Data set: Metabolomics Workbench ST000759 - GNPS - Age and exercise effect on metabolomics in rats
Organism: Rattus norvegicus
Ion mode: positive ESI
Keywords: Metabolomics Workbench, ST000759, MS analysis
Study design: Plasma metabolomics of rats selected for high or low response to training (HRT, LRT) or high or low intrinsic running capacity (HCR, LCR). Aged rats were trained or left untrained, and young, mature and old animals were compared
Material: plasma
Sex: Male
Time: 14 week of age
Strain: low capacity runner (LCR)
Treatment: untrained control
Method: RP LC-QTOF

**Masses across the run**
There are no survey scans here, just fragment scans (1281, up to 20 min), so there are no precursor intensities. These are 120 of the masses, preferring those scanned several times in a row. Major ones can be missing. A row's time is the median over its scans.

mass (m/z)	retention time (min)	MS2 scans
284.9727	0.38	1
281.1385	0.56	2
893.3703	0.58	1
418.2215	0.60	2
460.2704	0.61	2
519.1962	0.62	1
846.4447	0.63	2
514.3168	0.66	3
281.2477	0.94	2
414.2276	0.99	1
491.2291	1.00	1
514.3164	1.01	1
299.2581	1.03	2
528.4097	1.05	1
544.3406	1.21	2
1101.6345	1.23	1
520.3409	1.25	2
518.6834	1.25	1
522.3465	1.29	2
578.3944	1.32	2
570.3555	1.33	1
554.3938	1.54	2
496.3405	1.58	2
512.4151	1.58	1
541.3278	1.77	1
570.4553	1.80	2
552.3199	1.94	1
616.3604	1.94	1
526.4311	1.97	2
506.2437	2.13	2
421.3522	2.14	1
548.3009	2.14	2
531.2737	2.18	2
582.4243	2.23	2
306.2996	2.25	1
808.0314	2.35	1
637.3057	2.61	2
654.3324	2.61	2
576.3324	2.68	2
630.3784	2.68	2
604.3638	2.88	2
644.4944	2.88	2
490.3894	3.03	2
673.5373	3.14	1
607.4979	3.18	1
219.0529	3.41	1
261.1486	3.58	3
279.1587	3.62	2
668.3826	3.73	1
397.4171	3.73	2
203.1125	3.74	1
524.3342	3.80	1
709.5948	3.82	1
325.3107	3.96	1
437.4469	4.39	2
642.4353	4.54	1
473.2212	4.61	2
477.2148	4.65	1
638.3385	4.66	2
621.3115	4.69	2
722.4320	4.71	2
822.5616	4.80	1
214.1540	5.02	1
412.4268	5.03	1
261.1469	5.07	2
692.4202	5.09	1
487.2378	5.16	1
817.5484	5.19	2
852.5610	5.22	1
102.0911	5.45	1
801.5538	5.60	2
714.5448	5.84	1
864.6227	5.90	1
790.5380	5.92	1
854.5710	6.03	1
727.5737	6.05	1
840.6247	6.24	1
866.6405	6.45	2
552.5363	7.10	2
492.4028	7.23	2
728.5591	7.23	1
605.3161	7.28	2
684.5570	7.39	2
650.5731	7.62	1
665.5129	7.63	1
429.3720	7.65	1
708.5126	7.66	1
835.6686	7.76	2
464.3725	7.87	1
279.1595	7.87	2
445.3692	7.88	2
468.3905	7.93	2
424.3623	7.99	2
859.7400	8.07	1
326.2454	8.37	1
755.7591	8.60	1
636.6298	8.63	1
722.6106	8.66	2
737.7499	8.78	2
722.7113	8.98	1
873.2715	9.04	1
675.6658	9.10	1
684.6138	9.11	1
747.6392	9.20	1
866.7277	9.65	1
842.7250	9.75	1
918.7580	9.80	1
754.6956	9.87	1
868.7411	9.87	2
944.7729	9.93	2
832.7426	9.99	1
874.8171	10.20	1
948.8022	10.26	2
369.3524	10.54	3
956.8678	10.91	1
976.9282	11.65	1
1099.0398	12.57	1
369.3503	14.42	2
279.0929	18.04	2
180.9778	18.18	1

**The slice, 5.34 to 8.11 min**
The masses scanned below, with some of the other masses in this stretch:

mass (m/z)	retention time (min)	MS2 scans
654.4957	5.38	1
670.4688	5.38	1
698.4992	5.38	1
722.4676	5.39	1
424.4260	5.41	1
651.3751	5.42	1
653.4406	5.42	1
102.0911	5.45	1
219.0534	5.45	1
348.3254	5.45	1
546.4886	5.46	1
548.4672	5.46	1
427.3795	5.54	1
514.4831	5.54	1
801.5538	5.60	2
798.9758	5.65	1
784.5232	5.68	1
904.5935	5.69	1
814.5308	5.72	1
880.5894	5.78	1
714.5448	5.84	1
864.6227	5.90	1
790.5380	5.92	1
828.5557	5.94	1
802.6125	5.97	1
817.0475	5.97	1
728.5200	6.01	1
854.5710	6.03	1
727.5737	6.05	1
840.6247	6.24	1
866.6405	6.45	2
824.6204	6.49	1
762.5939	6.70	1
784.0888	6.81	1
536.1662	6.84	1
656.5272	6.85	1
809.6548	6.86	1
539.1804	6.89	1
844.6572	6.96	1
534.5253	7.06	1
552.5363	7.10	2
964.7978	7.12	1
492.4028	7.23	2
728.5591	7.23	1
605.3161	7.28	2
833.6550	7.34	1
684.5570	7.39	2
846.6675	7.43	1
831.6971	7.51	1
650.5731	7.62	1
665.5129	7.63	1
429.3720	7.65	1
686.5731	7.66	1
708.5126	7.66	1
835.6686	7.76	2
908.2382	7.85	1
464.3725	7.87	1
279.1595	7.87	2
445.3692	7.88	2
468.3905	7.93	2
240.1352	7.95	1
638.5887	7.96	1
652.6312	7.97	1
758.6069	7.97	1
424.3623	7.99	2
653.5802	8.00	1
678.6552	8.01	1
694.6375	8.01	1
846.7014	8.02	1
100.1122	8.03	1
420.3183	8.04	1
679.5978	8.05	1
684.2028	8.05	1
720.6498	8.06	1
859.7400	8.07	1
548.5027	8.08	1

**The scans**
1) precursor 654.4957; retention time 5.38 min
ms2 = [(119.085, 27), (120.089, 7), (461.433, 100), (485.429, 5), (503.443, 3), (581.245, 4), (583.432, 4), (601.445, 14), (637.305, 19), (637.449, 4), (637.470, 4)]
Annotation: Likely formula C37H64O8 ([M+NH4]+, ion C37H68NO8+).
Peak formulas, by exact mass:
119.085: C9H11+
461.433: C31H57O2+
601.445: C37H61O6+

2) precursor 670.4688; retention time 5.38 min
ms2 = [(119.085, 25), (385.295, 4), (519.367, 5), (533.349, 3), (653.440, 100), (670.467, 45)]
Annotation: Likely formula C40H60O7 ([M+NH4]+, ion C40H64NO7+).
Peak formulas, by exact mass:
119.085: C9H11+
519.367: C31H51O6+
653.440: C40H61O7+
670.467: C40H64NO7+ precursor

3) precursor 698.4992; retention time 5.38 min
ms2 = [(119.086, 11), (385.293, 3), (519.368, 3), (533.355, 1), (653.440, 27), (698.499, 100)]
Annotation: Precursor loses C2H7N to 653.440. Fragments with one fitting formula: 119.086 C9H11+.

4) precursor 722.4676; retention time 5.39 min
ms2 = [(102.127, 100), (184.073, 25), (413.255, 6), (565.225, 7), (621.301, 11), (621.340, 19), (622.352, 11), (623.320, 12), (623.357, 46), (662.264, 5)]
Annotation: Candidate ion formulas, none certain: C36H68NO13+, score 0.10. Fragments with one fitting formula: 102.127 C6H16N+.

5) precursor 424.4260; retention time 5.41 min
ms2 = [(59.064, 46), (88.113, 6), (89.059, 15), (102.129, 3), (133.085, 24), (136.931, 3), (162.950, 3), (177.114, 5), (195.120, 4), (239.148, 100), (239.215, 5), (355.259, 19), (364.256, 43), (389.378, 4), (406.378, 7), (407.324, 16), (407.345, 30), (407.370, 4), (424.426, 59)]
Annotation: Fragments with one fitting formula: 89.059 C4H9O2+, 88.113 C5H14N+. Often a marker: 89.059 (polyethylene glycol unit); isomers are possible.

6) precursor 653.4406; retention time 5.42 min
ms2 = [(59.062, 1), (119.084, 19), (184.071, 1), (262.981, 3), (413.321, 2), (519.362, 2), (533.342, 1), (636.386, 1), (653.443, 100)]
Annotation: Appears at about the same time as scan 2, and together they fit one molecule, C40H60O7, as [M+NH4]+ there and [M+H]+ here. The ion is then C40H61O7+.
Peak formulas, by exact mass:
119.084: C9H11+
413.321: C31H41+
519.362: C38H47O+
653.443: C40H61O7+ precursor

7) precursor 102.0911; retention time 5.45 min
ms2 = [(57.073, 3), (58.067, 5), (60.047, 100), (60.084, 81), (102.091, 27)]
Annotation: Tentative composition C5H12NO+.

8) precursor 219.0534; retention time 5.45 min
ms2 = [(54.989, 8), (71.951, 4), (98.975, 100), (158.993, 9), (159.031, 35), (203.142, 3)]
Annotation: Likely metal adduct ion.

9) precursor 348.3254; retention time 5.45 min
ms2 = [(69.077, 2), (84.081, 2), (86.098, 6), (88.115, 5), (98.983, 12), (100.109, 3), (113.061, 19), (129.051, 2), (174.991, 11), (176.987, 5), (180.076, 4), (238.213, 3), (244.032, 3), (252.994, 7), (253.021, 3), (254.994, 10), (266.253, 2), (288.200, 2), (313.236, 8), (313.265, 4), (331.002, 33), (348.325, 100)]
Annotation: Fragments with one fitting formula: 113.061 C6H9O2+, 84.081 C5H10N+.

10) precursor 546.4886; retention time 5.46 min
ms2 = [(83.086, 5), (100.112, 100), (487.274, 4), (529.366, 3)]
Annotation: Candidate ion formulas, none certain: C35H64NO3+, score 0.47. Fragments with one fitting formula: 100.112 C6H14N+, 83.086 C6H11+.

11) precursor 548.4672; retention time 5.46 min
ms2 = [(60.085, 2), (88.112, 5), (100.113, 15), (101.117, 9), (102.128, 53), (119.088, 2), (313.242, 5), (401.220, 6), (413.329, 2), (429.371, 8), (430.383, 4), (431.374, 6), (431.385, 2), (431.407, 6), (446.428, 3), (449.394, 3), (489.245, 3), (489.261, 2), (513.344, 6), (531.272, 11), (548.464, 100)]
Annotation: Fragments with one fitting formula: 102.128 C6H16N+, 100.113 C6H14N+, 88.112 C5H14N+.

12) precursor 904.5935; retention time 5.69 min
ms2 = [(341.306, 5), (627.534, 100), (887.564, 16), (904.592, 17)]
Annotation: Likely formula C47H83O13P ([M+NH4]+, ion C47H87NO13P+). Likely class: Glycerophospholipids.
Peak formulas, by exact mass:
341.306: C21H41O3+
627.534: C41H71O4+
887.564: C47H84O13P+
904.592: C47H87NO13P+ precursor

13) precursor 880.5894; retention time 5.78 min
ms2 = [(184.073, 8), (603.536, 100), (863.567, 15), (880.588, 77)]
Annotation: Likely formula C45H83O13P ([M+NH4]+, ion C45H87NO13P+). Likely class: Glycerophospholipids.
Peak formulas, by exact mass:
184.073: C5H15NO4P+
603.536: C39H71O4+
863.567: C45H84O13P+
880.588: C45H87NO13P+ precursor

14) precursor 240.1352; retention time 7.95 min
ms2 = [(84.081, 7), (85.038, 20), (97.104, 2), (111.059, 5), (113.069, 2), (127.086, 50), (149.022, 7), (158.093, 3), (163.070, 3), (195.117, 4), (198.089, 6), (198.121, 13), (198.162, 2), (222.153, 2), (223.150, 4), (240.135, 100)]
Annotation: Precursor loses C3H6 to 198.089. Fragments with one fitting formula: 84.081 C5H10N+.

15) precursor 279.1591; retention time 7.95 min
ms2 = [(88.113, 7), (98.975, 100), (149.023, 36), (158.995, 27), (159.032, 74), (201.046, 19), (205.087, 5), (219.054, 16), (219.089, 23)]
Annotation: Likely calcium adduct ion: CaC10H27N2O4+.

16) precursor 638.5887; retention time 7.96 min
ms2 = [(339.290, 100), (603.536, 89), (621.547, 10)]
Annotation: Candidate ion formulas, none certain: C43H76NO2+, score 0.79.

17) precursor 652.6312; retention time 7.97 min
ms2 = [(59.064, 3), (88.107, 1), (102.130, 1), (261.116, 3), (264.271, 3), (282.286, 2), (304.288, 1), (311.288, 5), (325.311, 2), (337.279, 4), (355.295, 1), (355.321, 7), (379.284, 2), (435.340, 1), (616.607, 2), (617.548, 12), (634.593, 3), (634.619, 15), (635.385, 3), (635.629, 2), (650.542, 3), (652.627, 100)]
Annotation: Precursor loses H2O to 634.619, 2 H2O to 616.607.

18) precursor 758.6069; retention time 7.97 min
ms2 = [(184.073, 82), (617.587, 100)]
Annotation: The ion is C43H85NO7P+. Likely class: Glycerophospholipids.
Peak formulas, by exact mass:
184.073: C5H15NO4P+
617.587: C41H77O3+

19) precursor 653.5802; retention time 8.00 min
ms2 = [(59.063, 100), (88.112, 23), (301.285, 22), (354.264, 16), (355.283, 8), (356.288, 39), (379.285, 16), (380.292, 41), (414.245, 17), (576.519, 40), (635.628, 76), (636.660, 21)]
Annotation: Tentative composition C39H77N2O5+. This ion alone may not settle the call.

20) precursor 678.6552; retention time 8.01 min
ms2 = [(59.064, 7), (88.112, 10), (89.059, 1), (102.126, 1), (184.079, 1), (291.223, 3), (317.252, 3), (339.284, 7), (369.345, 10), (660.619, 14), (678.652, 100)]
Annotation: Fragments with one fitting formula: 89.059 C4H9O2+, 88.112 C5H14N+.

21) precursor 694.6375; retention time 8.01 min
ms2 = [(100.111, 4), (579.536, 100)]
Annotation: Tentative composition C43H84NO5+.
Peak formulas, by exact mass:
579.536: C37H71O4+

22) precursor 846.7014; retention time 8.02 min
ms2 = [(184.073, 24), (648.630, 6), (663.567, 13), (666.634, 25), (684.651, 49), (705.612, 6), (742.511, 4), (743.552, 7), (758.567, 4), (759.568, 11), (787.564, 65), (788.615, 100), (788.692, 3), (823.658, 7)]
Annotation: The ion is C48H96NO10+.

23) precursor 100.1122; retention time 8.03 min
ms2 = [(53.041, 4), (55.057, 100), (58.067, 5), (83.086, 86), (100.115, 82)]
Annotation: Precursor loses NH3 to 83.086. Fragments with one fitting formula: 83.086 C6H11+.

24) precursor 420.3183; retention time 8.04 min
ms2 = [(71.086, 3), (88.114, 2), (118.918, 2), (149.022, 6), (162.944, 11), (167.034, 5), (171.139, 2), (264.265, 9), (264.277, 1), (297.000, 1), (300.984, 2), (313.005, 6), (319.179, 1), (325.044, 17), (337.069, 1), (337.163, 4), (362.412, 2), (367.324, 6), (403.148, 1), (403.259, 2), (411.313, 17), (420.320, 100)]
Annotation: Fragments with one fitting formula: 171.139 C10H19O2+, 71.086 C5H11+.

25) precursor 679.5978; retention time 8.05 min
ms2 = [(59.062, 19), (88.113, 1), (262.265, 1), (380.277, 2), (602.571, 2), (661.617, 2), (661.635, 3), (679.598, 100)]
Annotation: Tentative composition C41H79N2O5+. This ion alone may not settle the call.

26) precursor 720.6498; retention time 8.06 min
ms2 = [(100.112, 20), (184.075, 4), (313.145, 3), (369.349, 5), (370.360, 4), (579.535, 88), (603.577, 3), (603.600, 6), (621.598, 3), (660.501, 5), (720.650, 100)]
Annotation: Tentative composition C45H86NO5+. This scan alone may not settle the call.
Peak formulas, by exact mass:
100.112: C6H14N+
579.535: C37H71O4+
720.650: C45H86NO5+ precursor
Structure candidates for C45H85NO5 [M+H]+, most likely first:
0.18 CCCCCCCCC=CCCCCCCCC(=O)OCC(COCCN(CC)CC)OC(=O)CCCCCCCC=CCCCCCCCC
0.82 none of these

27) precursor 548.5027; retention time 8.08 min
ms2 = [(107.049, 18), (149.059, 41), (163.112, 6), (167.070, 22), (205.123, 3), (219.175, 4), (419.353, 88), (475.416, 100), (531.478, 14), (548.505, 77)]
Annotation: Likely Irganox 1076, CCCCCCCCCCCCCCCCCCOC(=O)CCc1cc(C(C)(C)C)c(O)c(C(C)(C)C)c1 or a close isomer (C35H62O3, [M+NH4]+). Likely class: Fatty Acyls.
Peak formulas, by exact mass:
107.049: C7H7O+
149.059: C9H9O2+
163.112: C11H15O+
167.070: C9H11O3+
419.353: C27H47O3+
475.416: C31H55O3+
531.478: C35H63O3+
548.505: C35H66NO3+ precursor
Structure candidates for C35H62O3 [M+NH4]+, most likely first:
0.39 Irganox 1076, CCCCCCCCCCCCCCCCCCOC(=O)CCc1cc(C(C)(C)C)c(O)c(C(C)(C)C)c1
0.03 octadecyl 3-(2,3-ditert-butyl-4-hydroxyphenyl)propanoate, CCCCCCCCCCCCCCCCCCOC(=O)CCc1ccc(O)c(C(C)(C)C)c1C(C)(C)C
0.58 none of these

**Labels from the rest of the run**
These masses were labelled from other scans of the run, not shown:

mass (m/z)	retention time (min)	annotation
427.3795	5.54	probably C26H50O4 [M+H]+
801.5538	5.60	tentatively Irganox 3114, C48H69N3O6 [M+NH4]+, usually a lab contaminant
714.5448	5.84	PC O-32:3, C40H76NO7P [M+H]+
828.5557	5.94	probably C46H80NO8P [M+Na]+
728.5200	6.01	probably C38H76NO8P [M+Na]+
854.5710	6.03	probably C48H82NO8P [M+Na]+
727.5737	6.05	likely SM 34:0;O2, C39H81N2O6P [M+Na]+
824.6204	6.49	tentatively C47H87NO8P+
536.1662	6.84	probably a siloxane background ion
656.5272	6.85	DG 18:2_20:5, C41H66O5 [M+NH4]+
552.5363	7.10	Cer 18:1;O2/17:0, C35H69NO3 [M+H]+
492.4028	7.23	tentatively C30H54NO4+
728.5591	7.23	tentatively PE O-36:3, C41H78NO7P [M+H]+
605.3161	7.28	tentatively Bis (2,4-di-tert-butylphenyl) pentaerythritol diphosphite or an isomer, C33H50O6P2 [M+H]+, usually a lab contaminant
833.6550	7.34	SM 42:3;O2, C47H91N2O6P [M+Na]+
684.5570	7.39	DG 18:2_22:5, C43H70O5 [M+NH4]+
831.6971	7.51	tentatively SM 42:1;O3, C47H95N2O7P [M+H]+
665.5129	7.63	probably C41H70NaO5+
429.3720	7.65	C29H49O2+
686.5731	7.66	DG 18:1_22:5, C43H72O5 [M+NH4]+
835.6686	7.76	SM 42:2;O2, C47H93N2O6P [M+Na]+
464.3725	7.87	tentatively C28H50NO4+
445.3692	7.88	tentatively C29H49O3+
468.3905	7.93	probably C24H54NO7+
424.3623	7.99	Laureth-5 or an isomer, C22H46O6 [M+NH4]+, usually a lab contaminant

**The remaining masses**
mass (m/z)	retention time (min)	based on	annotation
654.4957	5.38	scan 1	probably C37H64O8 [M+NH4]+
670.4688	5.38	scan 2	probably C40H60O7 [M+NH4]+
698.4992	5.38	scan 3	unknown
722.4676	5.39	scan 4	unknown
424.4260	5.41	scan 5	unknown
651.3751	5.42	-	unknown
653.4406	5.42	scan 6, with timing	probably [M+H]+ of the molecule that gives 670.4688 (C40H60O7)
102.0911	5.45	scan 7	tentatively C5H12NO+
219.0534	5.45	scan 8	probably a metal adduct ion
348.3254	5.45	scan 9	unknown
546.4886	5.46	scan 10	unknown
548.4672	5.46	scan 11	unknown
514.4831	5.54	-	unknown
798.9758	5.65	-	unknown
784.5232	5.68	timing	probably [M+H]+ of the molecule that gives 801.5538 (tentatively Irganox 3114), usually a lab contaminant
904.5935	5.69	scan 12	probably C47H83O13P [M+NH4]+
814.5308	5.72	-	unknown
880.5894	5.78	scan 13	probably C45H83O13P [M+NH4]+
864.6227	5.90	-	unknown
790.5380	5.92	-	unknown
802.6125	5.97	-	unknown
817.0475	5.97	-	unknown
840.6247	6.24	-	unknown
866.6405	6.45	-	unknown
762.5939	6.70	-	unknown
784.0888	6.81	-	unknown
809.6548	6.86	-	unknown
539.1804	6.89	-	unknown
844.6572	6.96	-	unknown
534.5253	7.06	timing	probably [M+H-H2O]+ of the molecule that gives 552.5363 (Cer 18:1;O2/17:0)
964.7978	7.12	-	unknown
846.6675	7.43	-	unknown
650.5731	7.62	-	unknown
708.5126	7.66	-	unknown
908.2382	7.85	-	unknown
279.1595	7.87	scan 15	probably a calcium adduct ion
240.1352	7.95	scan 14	unknown
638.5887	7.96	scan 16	unknown
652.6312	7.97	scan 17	unknown
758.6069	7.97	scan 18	C43H85NO7P+
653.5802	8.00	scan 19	tentatively C39H77N2O5+
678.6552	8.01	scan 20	unknown
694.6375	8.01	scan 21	tentatively C43H84NO5+
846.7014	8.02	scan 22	probably C48H96NO10+
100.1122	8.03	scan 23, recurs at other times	unknown (perhaps background, or a peak's tail)
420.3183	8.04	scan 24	unknown
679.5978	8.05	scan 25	tentatively C41H79N2O5+
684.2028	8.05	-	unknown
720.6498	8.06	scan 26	tentatively C45H86NO5+
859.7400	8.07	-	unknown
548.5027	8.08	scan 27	likely Irganox 1076 or an isomer, C35H62O3 [M+NH4]+, usually a lab contaminant

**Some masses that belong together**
- At 5.38 min, 2 masses probably come from one molecule, C40H60O7: 670.4688 [M+NH4]+ and 653.4406 [M+H]+.
- At 5.60 min, 2 masses probably come from one molecule, tentatively Irganox 3114 (C48H69N3O6), usually a lab contaminant: 801.5538 [M+NH4]+ and 784.5232 [M+H]+.
- At 7.10 min, 2 masses probably come from one molecule, Cer 18:1;O2/17:0 (C35H69NO3): 552.5363 [M+H]+ and 534.5253 [M+H-H2O]+.